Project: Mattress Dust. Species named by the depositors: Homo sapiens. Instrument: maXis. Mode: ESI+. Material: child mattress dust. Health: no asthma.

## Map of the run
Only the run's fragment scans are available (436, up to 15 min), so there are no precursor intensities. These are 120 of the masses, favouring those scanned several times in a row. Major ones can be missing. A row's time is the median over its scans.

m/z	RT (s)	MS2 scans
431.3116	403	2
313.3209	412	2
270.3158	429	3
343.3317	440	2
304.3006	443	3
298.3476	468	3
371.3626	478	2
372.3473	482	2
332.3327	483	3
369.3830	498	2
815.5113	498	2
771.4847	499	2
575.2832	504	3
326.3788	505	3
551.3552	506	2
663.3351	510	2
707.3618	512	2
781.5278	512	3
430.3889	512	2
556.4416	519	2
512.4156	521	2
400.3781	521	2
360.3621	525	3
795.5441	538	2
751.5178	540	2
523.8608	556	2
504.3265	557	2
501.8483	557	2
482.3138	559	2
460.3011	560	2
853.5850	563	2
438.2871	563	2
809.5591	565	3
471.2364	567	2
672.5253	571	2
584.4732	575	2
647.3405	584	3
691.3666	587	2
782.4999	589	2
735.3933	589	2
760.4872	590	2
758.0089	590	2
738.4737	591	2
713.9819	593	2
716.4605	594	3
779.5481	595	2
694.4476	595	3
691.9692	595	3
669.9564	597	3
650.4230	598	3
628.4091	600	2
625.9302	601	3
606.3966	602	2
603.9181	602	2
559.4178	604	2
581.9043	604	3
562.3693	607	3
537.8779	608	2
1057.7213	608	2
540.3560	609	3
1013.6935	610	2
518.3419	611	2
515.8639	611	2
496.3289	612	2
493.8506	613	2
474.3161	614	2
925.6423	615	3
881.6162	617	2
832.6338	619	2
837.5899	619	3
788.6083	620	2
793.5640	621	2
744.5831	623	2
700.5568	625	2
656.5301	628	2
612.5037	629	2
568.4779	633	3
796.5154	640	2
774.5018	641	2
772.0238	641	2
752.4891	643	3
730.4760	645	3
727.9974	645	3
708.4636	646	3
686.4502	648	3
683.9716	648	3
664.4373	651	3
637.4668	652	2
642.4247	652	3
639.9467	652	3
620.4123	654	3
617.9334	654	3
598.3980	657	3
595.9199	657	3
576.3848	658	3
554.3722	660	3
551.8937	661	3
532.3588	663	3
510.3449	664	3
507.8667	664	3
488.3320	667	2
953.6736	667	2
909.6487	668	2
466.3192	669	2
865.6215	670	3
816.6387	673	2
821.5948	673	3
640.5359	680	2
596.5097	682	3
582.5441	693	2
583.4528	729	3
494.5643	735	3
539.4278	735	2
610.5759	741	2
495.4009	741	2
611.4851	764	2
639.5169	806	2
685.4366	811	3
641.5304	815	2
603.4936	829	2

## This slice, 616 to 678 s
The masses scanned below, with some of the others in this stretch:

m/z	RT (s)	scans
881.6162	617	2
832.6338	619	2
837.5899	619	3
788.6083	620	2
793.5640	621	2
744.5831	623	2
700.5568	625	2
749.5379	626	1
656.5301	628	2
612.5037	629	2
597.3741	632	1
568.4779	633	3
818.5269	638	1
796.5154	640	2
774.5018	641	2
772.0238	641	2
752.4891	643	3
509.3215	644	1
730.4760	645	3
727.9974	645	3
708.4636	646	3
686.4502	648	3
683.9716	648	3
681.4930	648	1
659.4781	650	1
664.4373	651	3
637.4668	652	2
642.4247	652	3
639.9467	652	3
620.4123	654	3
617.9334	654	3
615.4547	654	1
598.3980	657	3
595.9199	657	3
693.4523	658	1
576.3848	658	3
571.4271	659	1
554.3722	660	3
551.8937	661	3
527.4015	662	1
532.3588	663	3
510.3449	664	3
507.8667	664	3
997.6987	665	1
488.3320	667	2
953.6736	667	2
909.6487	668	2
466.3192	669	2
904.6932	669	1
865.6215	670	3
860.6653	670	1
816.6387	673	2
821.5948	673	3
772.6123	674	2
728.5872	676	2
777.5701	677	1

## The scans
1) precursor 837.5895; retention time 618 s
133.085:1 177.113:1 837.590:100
Ion C42H86NaO14+, likely [M+Na]+ of C42H86O14; structure open. Another ion of the same compound would help confirm this. Estimated probability 0.76.

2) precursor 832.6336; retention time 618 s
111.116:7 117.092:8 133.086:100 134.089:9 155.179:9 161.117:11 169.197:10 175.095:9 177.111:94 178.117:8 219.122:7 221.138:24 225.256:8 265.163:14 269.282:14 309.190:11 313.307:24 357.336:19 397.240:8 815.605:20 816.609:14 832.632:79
Appears at about the same time as scan 1, and the two masses fit one molecule, C42H86O14, as [M+Na]+ there and [M+NH4]+ here. So this ion is probably C42H90NO14+.
Peaks: m/z 111.116 C8H15+; m/z 117.092 C6H13O2+; m/z 155.179 C11H23+; m/z 161.117 C8H17O3+; m/z 175.095 C8H15O4+; m/z 219.122 C10H19O5+; m/z 225.256 C16H33+; m/z 265.163 C12H25O6+; m/z 269.282 C18H37O+; m/z 309.190 C14H29O7+; m/z 313.307 C20H41O2+; m/z 357.336 C22H45O3+; m/z 815.605 C42H87O14+; m/z 816.609 C41H86NO14+; m/z 832.632 C42H90NO14+ precursor
Possible structures for C42H86O14 [M+NH4]+ (probability): CCCCCCCCCCCCCCCCOCCOCCOCCOCCOCCOCCOCCOCCOCCOCCOCCOCCOCCO, p=0.26; other, p=0.74

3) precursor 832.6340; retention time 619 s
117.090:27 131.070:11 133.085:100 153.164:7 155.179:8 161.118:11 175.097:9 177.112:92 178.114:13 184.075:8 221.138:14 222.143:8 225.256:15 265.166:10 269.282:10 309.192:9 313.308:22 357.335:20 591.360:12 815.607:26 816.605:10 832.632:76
Comes out with scan 1, and together they fit one molecule, C42H86O14, as [M+Na]+ there and [M+NH4]+ here. [M+NH4]+ of C42H86O14; a weak lead is CCCCCCCCCCCCCCCCOCCOCCOCCOCCOCCOCCOCCOCCOCCOCCOCCOCCOCCO or something close to it. Estimated probability 0.52.
Peaks: m/z 117.090 C6H13O2+; m/z 131.070 C6H11O3+; m/z 153.164 C11H21+; m/z 155.179 C11H23+; m/z 161.118 C8H17O3+; m/z 175.097 C8H15O4+; m/z 184.075 C12H10NO+; m/z 225.256 C16H33+; m/z 265.166 C12H25O6+; m/z 269.282 C18H37O+; m/z 309.192 C14H29O7+; m/z 313.308 C20H41O2+; m/z 357.335 C22H45O3+; m/z 591.360 C26H55O14+; m/z 815.607 C42H87O14+; m/z 816.605 C41H86NO14+; m/z 832.632 C42H90NO14+ precursor

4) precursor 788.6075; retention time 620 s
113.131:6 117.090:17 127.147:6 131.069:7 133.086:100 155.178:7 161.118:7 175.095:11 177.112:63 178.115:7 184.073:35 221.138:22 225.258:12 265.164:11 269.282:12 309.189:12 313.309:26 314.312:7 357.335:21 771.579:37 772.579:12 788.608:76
Precursor loses NH3 to 771.579. Small ions: 155.178 C11H23+, 127.147 C9H19+, 113.131 C8H17+.

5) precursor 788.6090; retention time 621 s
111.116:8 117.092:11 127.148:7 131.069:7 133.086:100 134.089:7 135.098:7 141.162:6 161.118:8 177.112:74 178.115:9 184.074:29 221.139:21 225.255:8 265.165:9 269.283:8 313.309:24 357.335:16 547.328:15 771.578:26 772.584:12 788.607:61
[M+NH4]+ of C40H82O13; a weak lead is CCCCCCCCCCCCCCCCOCCOCCOCCOCCOCCOCCOCCOCCOCCOCCOCCOCCO or something close to it. Estimated probability 0.51.
Peaks: m/z 111.116 C8H15+; m/z 117.092 C6H13O2+; m/z 127.148 C9H19+; m/z 131.069 C6H11O3+; m/z 141.162 C10H21+; m/z 161.118 C8H17O3+; m/z 225.255 C16H33+; m/z 265.165 C12H25O6+; m/z 269.283 C18H37O+; m/z 313.309 C20H41O2+; m/z 357.335 C22H45O3+; m/z 547.328 C24H51O13+; m/z 771.578 C40H83O13+; m/z 788.607 C40H86NO13+ precursor

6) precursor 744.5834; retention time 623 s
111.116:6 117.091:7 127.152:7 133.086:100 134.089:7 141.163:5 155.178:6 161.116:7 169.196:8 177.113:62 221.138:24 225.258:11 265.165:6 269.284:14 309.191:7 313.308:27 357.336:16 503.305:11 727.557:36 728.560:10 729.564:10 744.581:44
Ion C38H82NO12+, likely [M+NH4]+ of C38H78O12; structure open. Estimated probability 0.96.
Peaks: m/z 111.116 C8H15+; m/z 117.091 C6H13O2+; m/z 141.163 C10H21+; m/z 155.178 C11H23+; m/z 161.116 C8H17O3+; m/z 169.196 C12H25+; m/z 225.258 C16H33+; m/z 265.165 C12H25O6+; m/z 269.284 C18H37O+; m/z 309.191 C14H29O7+; m/z 313.308 C20H41O2+; m/z 357.336 C22H45O3+; m/z 503.305 C22H47O12+; m/z 727.557 C38H79O12+; m/z 744.581 C38H82NO12+ precursor
Possible structures for C38H78O12 [M+NH4]+ (probability): CCCCCCCCCCCCCCCCOCCOCCOCCOCCOCCOCCOCCOCCOCCOCCOCCO, p=0.43; other, p=0.57

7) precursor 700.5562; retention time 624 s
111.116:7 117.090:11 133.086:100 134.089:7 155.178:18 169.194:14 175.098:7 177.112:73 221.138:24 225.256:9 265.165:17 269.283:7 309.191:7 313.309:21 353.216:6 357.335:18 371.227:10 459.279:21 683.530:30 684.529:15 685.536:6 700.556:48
[M+NH4]+ of C36H74O11; a weak lead is CCCCCCCCCCCCCCCCOCCOCCOCCOCCOCCOCCOCCOCCOCCOCCO or something close to it. This scan alone may not settle the call. Estimated probability 0.51.
Peaks: m/z 111.116 C8H15+; m/z 117.090 C6H13O2+; m/z 155.178 C11H23+; m/z 169.194 C12H25+; m/z 175.098 C8H15O4+; m/z 225.256 C16H33+; m/z 265.165 C12H25O6+; m/z 269.283 C18H37O+; m/z 309.191 C14H29O7+; m/z 313.309 C20H41O2+; m/z 353.216 C16H33O8+; m/z 357.335 C22H45O3+; m/z 371.227 C16H35O9+; m/z 459.279 C20H43O11+; m/z 683.530 C36H75O11+; m/z 684.529 C35H74NO11+; m/z 700.556 C36H78NO11+ precursor
Possible structures for C36H74O11 [M+NH4]+ (probability): CCCCCCCCCCCCCCCCOCCOCCOCCOCCOCCOCCOCCOCCOCCOCCO, p=0.39; other, p=0.61

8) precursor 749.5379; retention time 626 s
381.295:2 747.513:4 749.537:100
Elutes with scan 6, and together they fit one molecule, C38H78O12, as [M+NH4]+ there and [M+Na]+ here. So this ion is probably C38H78NaO12+.

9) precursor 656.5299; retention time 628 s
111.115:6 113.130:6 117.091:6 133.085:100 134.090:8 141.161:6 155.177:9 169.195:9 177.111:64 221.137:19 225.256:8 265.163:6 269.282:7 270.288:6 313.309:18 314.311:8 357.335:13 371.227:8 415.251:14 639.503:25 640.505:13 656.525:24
Ion C34H74NO10+, likely [M+NH4]+ of C34H70O10; structure open. Estimated probability 0.99.
Peaks: m/z 111.115 C8H15+; m/z 117.091 C6H13O2+; m/z 169.195 C12H25+; m/z 225.256 C16H33+; m/z 265.163 C12H25O6+; m/z 269.282 C18H37O+; m/z 313.309 C20H41O2+; m/z 357.335 C22H45O3+; m/z 371.227 C16H35O9+; m/z 415.251 C18H39O10+; m/z 639.503 C34H71O10+; m/z 640.505 C33H70NO10+; m/z 656.525 C34H74NO10+ precursor
Possible structures for C34H70O10 [M+NH4]+ (probability): CCCCCCCCCCCCCCCCOCCOCCOCCOCCOCCOCCOCCOCCOCCO, p=0.43; other, p=0.57

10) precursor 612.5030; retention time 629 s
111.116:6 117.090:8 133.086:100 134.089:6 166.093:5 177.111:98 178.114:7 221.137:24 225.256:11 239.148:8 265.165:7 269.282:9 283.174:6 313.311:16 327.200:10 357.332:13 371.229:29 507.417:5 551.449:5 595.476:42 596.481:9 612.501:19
Ion C32H70NO9+, likely [M+NH4]+ of C32H66O9; structure open. Estimated probability 0.98.
Peaks: m/z 111.116 C8H15+; m/z 117.090 C6H13O2+; m/z 225.256 C16H33+; m/z 239.148 C10H23O6+; m/z 265.165 C12H25O6+; m/z 269.282 C18H37O+; m/z 283.174 C12H27O7+; m/z 313.311 C20H41O2+; m/z 327.200 C14H31O8+; m/z 371.229 C16H35O9+; m/z 551.449 C30H63O8+; m/z 595.476 C32H67O9+; m/z 612.501 C32H70NO9+ precursor
Possible structures for C32H66O9 [M+NH4]+ (probability): CCCCCCCCCCCCCCCCOCCOCCOCCOCCOCCOCCOCCOCCO, p=0.48; other, p=0.52

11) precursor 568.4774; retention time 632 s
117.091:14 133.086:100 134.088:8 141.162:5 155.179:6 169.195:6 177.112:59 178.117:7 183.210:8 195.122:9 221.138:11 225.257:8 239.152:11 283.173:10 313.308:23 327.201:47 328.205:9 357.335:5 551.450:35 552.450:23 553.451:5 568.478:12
Ion formula C30H66NO8+; adduct and structure open. Estimated probability 0.99.
Peaks: m/z 117.091 C6H13O2+; m/z 141.162 C10H21+; m/z 155.179 C11H23+; m/z 169.195 C12H25+; m/z 183.210 C13H27+; m/z 195.122 C8H19O5+; m/z 225.257 C16H33+; m/z 283.173 C12H27O7+; m/z 327.201 C14H31O8+; m/z 551.450 C30H63O8+; m/z 552.450 C29H62NO8+; m/z 568.478 C30H66NO8+ precursor

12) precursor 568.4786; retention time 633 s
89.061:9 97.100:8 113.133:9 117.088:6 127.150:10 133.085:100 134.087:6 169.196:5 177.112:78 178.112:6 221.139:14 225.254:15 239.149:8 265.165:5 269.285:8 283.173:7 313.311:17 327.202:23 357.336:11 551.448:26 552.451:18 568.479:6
[M+NH4]+ of C30H62O8; a weak lead is CCCCCCCCCCCCCCCCOCCOCCOCCOCCOCCOCCOCCO or something close to it. Estimated probability 0.61. Likely class: Organooxygen compounds.
Peaks: m/z 97.100 C7H13+; m/z 113.133 C8H17+; m/z 169.196 C12H25+; m/z 239.149 C10H23O6+; m/z 265.165 C12H25O6+; m/z 269.285 C18H37O+; m/z 283.173 C12H27O7+; m/z 327.202 C14H31O8+; m/z 551.448 C30H63O8+; m/z 552.451 C29H62NO8+; m/z 568.479 C30H66NO8+ precursor

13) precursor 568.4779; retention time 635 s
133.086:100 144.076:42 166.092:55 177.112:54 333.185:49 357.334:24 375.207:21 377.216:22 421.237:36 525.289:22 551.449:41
[M+NH4]+ of C30H62O8; a weak lead is CCCCCCCCCCCCCCCCOCCOCCOCCOCCOCCOCCOCCO or something close to it. Estimated probability 0.61.
Peaks: m/z 551.449 C30H63O8+

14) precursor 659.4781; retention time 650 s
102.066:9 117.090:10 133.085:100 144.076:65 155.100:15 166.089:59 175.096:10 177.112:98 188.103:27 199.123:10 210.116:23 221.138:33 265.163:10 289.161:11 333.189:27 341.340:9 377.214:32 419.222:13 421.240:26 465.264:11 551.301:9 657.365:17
[M+Na]+ of C34H68O10; a weak lead is CCCCCCCCCCCCCCCCCC(=O)OCCOCCOCCOCCOCCOCCOCCOCCO or something close to it. This scan alone may not settle the call. Estimated probability 0.53.
Peaks: m/z 117.090 C6H13O2+; m/z 175.096 C8H15O4+; m/z 265.163 C12H25O6+; m/z 341.340 C22H45O2+; m/z 419.222 C18H36NaO9+

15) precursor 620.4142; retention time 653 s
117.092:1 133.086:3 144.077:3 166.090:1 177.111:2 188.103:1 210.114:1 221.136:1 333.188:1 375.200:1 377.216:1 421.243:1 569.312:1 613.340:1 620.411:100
Ranked ion formulas (unconfirmed): C35H58NO8+ 0.18.

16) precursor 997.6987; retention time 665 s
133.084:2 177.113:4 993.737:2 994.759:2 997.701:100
Ion C50H102NaO17+, likely [M+Na]+ of C50H102O17; structure open. Another ion of the same compound would help confirm this. Estimated probability 0.75.

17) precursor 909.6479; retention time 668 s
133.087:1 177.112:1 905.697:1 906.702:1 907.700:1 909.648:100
Ion formula probably C46H94NaO15+. Another ion of the same compound would help confirm this.

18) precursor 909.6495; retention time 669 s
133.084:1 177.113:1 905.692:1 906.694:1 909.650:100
Ion C46H94NaO15+, likely [M+Na]+ of C46H94O15; structure open. Another ion of the same compound would help confirm this. Estimated probability 0.73.

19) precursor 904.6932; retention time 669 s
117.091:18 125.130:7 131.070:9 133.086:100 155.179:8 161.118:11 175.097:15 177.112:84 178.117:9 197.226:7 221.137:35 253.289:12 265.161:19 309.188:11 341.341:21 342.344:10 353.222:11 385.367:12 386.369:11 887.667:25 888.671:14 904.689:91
Elutes with scan 18, and the two masses fit one molecule, C46H94O15, as [M+Na]+ there and [M+NH4]+ here. [M+NH4]+ of C46H94O15; a weak lead is CCCCCCCCCCCCCCCCCCOCCOCCOCCOCCOCCOCCOCCOCCOCCOCCOCCOCCOCCOCCO or something close to it. Estimated probability 0.50.
Peaks: m/z 117.091 C6H13O2+; m/z 131.070 C6H11O3+; m/z 155.179 C11H23+; m/z 161.118 C8H17O3+; m/z 175.097 C8H15O4+; m/z 197.226 C14H29+; m/z 253.289 C18H37+; m/z 309.188 C14H29O7+; m/z 341.341 C22H45O2+; m/z 353.222 C27H29+; m/z 385.367 C24H49O3+; m/z 887.667 C46H95O15+; m/z 888.671 C45H94NO15+; m/z 904.689 C46H98NO15+ precursor
Possible structures for C46H94O15 [M+NH4]+ (probability): CCCCCCCCCCCCCCCCCCOCCOCCOCCOCCOCCOCCOCCOCCOCCOCCOCCOCCOCCOCCO, p=0.35; other, p=0.65

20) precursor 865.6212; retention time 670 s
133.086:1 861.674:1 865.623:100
Ion formula probably C44H90NaO14+. Another ion of the same compound would help confirm this. Estimated probability 0.72.

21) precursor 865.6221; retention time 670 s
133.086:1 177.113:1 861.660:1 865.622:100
Ion formula probably C44H90NaO14+. Another ion of the same compound would help confirm this. Estimated probability 0.72.

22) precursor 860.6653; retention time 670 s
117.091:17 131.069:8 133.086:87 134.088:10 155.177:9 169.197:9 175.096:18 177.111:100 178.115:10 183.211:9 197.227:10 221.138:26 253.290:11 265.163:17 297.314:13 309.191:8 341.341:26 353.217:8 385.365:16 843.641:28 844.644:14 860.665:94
Ion C44H94NO14+, likely [M+NH4]+ of C44H90O14; structure open. Estimated probability 0.73.
Peaks: m/z 117.091 C6H13O2+; m/z 131.069 C6H11O3+; m/z 155.177 C11H23+; m/z 169.197 C12H25+; m/z 175.096 C8H15O4+; m/z 183.211 C13H27+; m/z 197.227 C14H29+; m/z 253.290 C18H37+; m/z 265.163 C12H25O6+; m/z 297.314 C20H41O+; m/z 309.191 C14H29O7+; m/z 341.341 C22H45O2+; m/z 353.217 C16H33O8+; m/z 385.365 C24H49O3+; m/z 843.641 C44H91O14+; m/z 844.644 C43H90NO14+; m/z 860.665 C44H94NO14+ precursor
Possible structures for C44H90O14 [M+NH4]+ (probability): CCCCCCCCCCCCCCCCCCOCCOCCOCCOCCOCCOCCOCCOCCOCCOCCOCCOCCOCCO, p=0.33; other, p=0.67

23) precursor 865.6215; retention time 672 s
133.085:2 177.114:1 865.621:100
Comes out with scan 22, and together they fit one molecule, C44H90O14, as [M+NH4]+ there and [M+Na]+ here. That would make the ion C44H90NaO14+.

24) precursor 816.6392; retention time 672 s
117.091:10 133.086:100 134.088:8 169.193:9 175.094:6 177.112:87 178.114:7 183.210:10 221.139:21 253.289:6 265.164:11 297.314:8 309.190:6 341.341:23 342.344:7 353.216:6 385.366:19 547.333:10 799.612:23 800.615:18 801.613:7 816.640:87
[M+NH4]+ of C42H86O13; a weak lead is CCCCCCCCCCCCCCCCCCOCCOCCOCCOCCOCCOCCOCCOCCOCCOCCOCCOCCO or something close to it. Estimated probability 0.52.
Peaks: m/z 117.091 C6H13O2+; m/z 169.193 C12H25+; m/z 183.210 C13H27+; m/z 253.289 C18H37+; m/z 265.164 C12H25O6+; m/z 297.314 C20H41O+; m/z 309.190 C14H29O7+; m/z 341.341 C22H45O2+; m/z 353.216 C16H33O8+; m/z 385.366 C24H49O3+; m/z 547.333 C24H51O13+; m/z 799.612 C42H87O13+; m/z 800.615 C41H86NO13+; m/z 816.640 C42H90NO13+ precursor
Possible structures for C42H86O13 [M+NH4]+ (probability): CCCCCCCCCCCCCCCCCCOCCOCCOCCOCCOCCOCCOCCOCCOCCOCCOCCOCCO, p=0.40; CC(CCC(COCCOCCOCCOCCOCCOCCOCCOCCOCCOCCOCCOCCO)C(C)CC(C)(C)C)CC(C)(C)C, p=0.03; other, p=0.57

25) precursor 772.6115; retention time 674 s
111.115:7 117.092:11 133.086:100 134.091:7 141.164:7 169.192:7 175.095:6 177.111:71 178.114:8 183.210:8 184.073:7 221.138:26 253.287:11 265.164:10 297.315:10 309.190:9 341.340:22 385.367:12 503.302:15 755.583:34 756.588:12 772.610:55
Ion C40H86NO12+, likely [M+NH4]+ of C40H82O12; structure open. Estimated probability 0.98. Likely class: Organooxygen compounds.
Peaks: m/z 111.115 C8H15+; m/z 117.092 C6H13O2+; m/z 141.164 C10H21+; m/z 175.095 C8H15O4+; m/z 183.210 C13H27+; m/z 253.287 C18H37+; m/z 265.164 C12H25O6+; m/z 297.315 C20H41O+; m/z 309.190 C14H29O7+; m/z 341.340 C22H45O2+; m/z 385.367 C24H49O3+; m/z 503.302 C22H47O12+; m/z 755.583 C40H83O12+; m/z 772.610 C40H86NO12+ precursor
Possible structures for C40H82O12 [M+NH4]+ (probability): CCCCCCCCCCCCCCCCCCOCCOCCOCCOCCOCCOCCOCCOCCOCCOCCOCCO, p=0.45; other, p=0.55

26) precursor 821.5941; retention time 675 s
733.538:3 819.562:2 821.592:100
Comes out with scan 24, and the two masses fit one molecule, C42H86O13, as [M+NH4]+ there and [M+Na]+ here. That would make the ion C42H86NaO13+.
Possible structures for C42H86O13 [M+Na]+ (probability): CCCCCCCCCCCCCCCCCCOCCOCCOCCOCCOCCOCCOCCOCCOCCOCCOCCOCCO, p=0.28; CCCCCCCCCCCCOCC(C)OCC(C)OCC(C)OCC(C)OCC(C)OCC(C)OCCOCCOCCOCCOCCOCCO, p=0.07; other, p=0.65

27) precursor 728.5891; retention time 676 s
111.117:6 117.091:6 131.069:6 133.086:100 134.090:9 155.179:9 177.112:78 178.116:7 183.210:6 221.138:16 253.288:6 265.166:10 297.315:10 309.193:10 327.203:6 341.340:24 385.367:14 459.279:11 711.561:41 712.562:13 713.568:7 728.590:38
[M+NH4]+ of C38H78O11; a weak lead is CCCCCCCCCCCCCCCCCCOCCOCCOCCOCCOCCOCCOCCOCCOCCOCCO or something close to it. This scan alone may not settle the call. Estimated probability 0.51.
Peaks: m/z 111.117 C8H15+; m/z 117.091 C6H13O2+; m/z 131.069 C6H11O3+; m/z 155.179 C11H23+; m/z 183.210 C13H27+; m/z 253.288 C18H37+; m/z 265.166 C12H25O6+; m/z 297.315 C20H41O+; m/z 309.193 C14H29O7+; m/z 327.203 C14H31O8+; m/z 341.340 C22H45O2+; m/z 385.367 C24H49O3+; m/z 459.279 C20H43O11+; m/z 711.561 C38H79O11+; m/z 728.590 C38H82NO11+ precursor
Possible structures for C38H78O11 [M+NH4]+ (probability): CCCCCCCCCCCCCCCCCCOCCOCCOCCOCCOCCOCCOCCOCCOCCOCCO, p=0.31; other, p=0.69

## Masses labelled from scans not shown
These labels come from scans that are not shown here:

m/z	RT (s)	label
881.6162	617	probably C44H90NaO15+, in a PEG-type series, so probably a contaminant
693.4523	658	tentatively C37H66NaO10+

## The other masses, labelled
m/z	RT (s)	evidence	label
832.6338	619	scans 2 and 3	tentatively CCCCCCCCCCCCCCCCOCCOCCOCCOCCOCCOCCOCCOCCOCCOCCOCCOCCOCCO or an isomer, C42H86O14 [M+NH4]+, usually a lab contaminant
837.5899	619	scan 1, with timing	probably [M+Na]+ of the molecule that gives 832.6338 (C42H86O14), usually a lab contaminant
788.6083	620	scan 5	tentatively CCCCCCCCCCCCCCCCOCCOCCOCCOCCOCCOCCOCCOCCOCCOCCOCCOCCO or an isomer, C40H82O13 [M+NH4]+, usually a lab contaminant
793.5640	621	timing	probably [M+Na]+ of the molecule that gives 788.6083 (C40H82O13), usually a lab contaminant
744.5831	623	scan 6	probably C38H78O12 [M+NH4]+, in a PEG-type series, so probably a contaminant
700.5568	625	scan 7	tentatively CCCCCCCCCCCCCCCCOCCOCCOCCOCCOCCOCCOCCOCCOCCOCCO or an isomer, C36H74O11 [M+NH4]+, usually a lab contaminant
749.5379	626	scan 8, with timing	probably [M+Na]+ of the molecule that gives 744.5831 (C38H78O12), in a PEG-type series, so probably a contaminant
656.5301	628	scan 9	probably C34H70O10 [M+NH4]+, in a PEG-type series, so probably a contaminant
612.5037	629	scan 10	probably C32H66O9 [M+NH4]+, in a PEG-type series, so probably a contaminant
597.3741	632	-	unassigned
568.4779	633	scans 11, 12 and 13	tentatively CCCCCCCCCCCCCCCCOCCOCCOCCOCCOCCOCCOCCO or an isomer, C30H62O8 [M+NH4]+, usually a lab contaminant
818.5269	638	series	likely a PEG-type polymer or detergent, in a series 44.026 Da apart in neutral mass
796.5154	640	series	likely a PEG-type polymer or detergent, in a series 44.026 Da apart in neutral mass
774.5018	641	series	likely a PEG-type polymer or detergent, in a series 44.026 Da apart in neutral mass
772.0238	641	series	likely a PEG-type polymer or detergent, in a series 44.026 Da apart in neutral mass
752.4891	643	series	likely a PEG-type polymer or detergent, in a series 44.026 Da apart in neutral mass
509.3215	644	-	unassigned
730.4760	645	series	likely a PEG-type polymer or detergent, in a series 44.026 Da apart in neutral mass
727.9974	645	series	likely a PEG-type polymer or detergent, in a series 44.026 Da apart in neutral mass
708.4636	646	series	likely a PEG-type polymer or detergent, in a series 44.026 Da apart in neutral mass
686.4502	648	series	likely a PEG-type polymer or detergent, in a series 44.026 Da apart in neutral mass
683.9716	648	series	likely a PEG-type polymer or detergent, in a series 44.026 Da apart in neutral mass
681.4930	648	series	likely a PEG-type polymer or detergent, in a series 44.026 Da apart in neutral mass
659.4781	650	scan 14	tentatively CCCCCCCCCCCCCCCCCC(=O)OCCOCCOCCOCCOCCOCCOCCOCCO or an isomer, C34H68O10 [M+Na]+, usually a lab contaminant
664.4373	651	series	likely a PEG-type polymer or detergent, in a series 44.026 Da apart in neutral mass
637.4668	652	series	likely a PEG-type polymer or detergent, in a series 44.026 Da apart in neutral mass
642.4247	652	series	likely a PEG-type polymer or detergent, in a series 44.026 Da apart in neutral mass
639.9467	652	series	likely a PEG-type polymer or detergent, in a series 44.026 Da apart in neutral mass
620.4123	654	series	likely a PEG-type polymer or detergent, in a series 44.026 Da apart in neutral mass
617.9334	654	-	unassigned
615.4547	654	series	likely a PEG-type polymer or detergent, in a series 44.026 Da apart in neutral mass
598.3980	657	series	likely a PEG-type polymer or detergent, in a series 44.026 Da apart in neutral mass
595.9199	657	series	likely a PEG-type polymer or detergent, in a series 44.026 Da apart in neutral mass
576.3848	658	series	likely a PEG-type polymer or detergent, in a series 44.026 Da apart in neutral mass
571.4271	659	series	likely a PEG-type polymer or detergent, in a series 44.026 Da apart in neutral mass
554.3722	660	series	likely a PEG-type polymer or detergent, in a series 44.026 Da apart in neutral mass
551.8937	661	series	likely a PEG-type polymer or detergent, in a series 44.026 Da apart in neutral mass
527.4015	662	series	likely a PEG-type polymer or detergent, in a series 44.026 Da apart in neutral mass
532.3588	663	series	likely a PEG-type polymer or detergent, in a series 44.026 Da apart in neutral mass
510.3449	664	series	likely a PEG-type polymer or detergent, in a series 44.026 Da apart in neutral mass
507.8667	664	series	likely a PEG-type polymer or detergent, in a series 44.026 Da apart in neutral mass
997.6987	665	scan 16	probably C50H102O17 [M+Na]+
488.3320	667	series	likely a PEG-type polymer or detergent, in a series 44.026 Da apart in neutral mass
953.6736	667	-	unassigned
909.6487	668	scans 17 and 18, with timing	probably [M+Na]+ of the molecule that gives 904.6932 (C46H94O15), usually a lab contaminant
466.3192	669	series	likely a PEG-type polymer or detergent, in a series 44.026 Da apart in neutral mass
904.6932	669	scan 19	tentatively CCCCCCCCCCCCCCCCCCOCCOCCOCCOCCOCCOCCOCCOCCOCCOCCOCCOCCOCCOCCO or an isomer, C46H94O15 [M+NH4]+, usually a lab contaminant
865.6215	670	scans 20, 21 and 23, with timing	probably [M+Na]+ of the molecule that gives 860.6653 (C44H90O14), in a PEG-type series, so probably a contaminant
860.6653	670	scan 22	probably C44H90O14 [M+NH4]+, in a PEG-type series, so probably a contaminant
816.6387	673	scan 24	tentatively CCCCCCCCCCCCCCCCCCOCCOCCOCCOCCOCCOCCOCCOCCOCCOCCOCCOCCO or an isomer, C42H86O13 [M+NH4]+, usually a lab contaminant
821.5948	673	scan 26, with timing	probably [M+Na]+ of the molecule that gives 816.6387 (C42H86O13), usually a lab contaminant
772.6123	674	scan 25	probably C40H82O12 [M+NH4]+, in a PEG-type series, so probably a contaminant
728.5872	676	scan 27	tentatively CCCCCCCCCCCCCCCCCCOCCOCCOCCOCCOCCOCCOCCOCCOCCOCCO or an isomer, C38H78O11 [M+NH4]+, usually a lab contaminant
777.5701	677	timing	probably [M+Na]+ of the molecule that gives 772.6123 (C40H82O12), in a PEG-type series, so probably a contaminant

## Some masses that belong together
- At 619 s, 2 masses probably come from one molecule, tentatively CCCCCCCCCCCCCCCCOCCOCCOCCOCCOCCOCCOCCOCCOCCOCCOCCOCCOCCO or an isomer (C42H86O14), usually a lab contaminant: 832.6338 [M+NH4]+ and 837.5899 [M+Na]+.
- At 620 s, 2 masses probably come from one molecule, tentatively CCCCCCCCCCCCCCCCOCCOCCOCCOCCOCCOCCOCCOCCOCCOCCOCCOCCO or an isomer (C40H82O13), usually a lab contaminant: 788.6083 [M+NH4]+ and 793.5640 [M+Na]+.
- At 623 s, 2 masses probably come from one molecule, C38H78O12, in a PEG-type series, so probably a contaminant: 744.5831 [M+NH4]+ and 749.5379 [M+Na]+.
- At 669 s, 2 masses probably come from one molecule, tentatively CCCCCCCCCCCCCCCCCCOCCOCCOCCOCCOCCOCCOCCOCCOCCOCCOCCOCCOCCOCCO or an isomer (C46H94O15), usually a lab contaminant: 904.6932 [M+NH4]+ and 909.6487 [M+Na]+.
- At 670 s, 2 masses probably come from one molecule, C44H90O14, in a PEG-type series, so probably a contaminant: 860.6653 [M+NH4]+ and 865.6215 [M+Na]+.
- At 673 s, 2 masses probably come from one molecule, tentatively CCCCCCCCCCCCCCCCCCOCCOCCOCCOCCOCCOCCOCCOCCOCCOCCOCCOCCO or an isomer (C42H86O13), usually a lab contaminant: 816.6387 [M+NH4]+ and 821.5948 [M+Na]+.
- At 674 s, 2 masses probably come from one molecule, C40H82O12, in a PEG-type series, so probably a contaminant: 772.6123 [M+NH4]+ and 777.5701 [M+Na]+.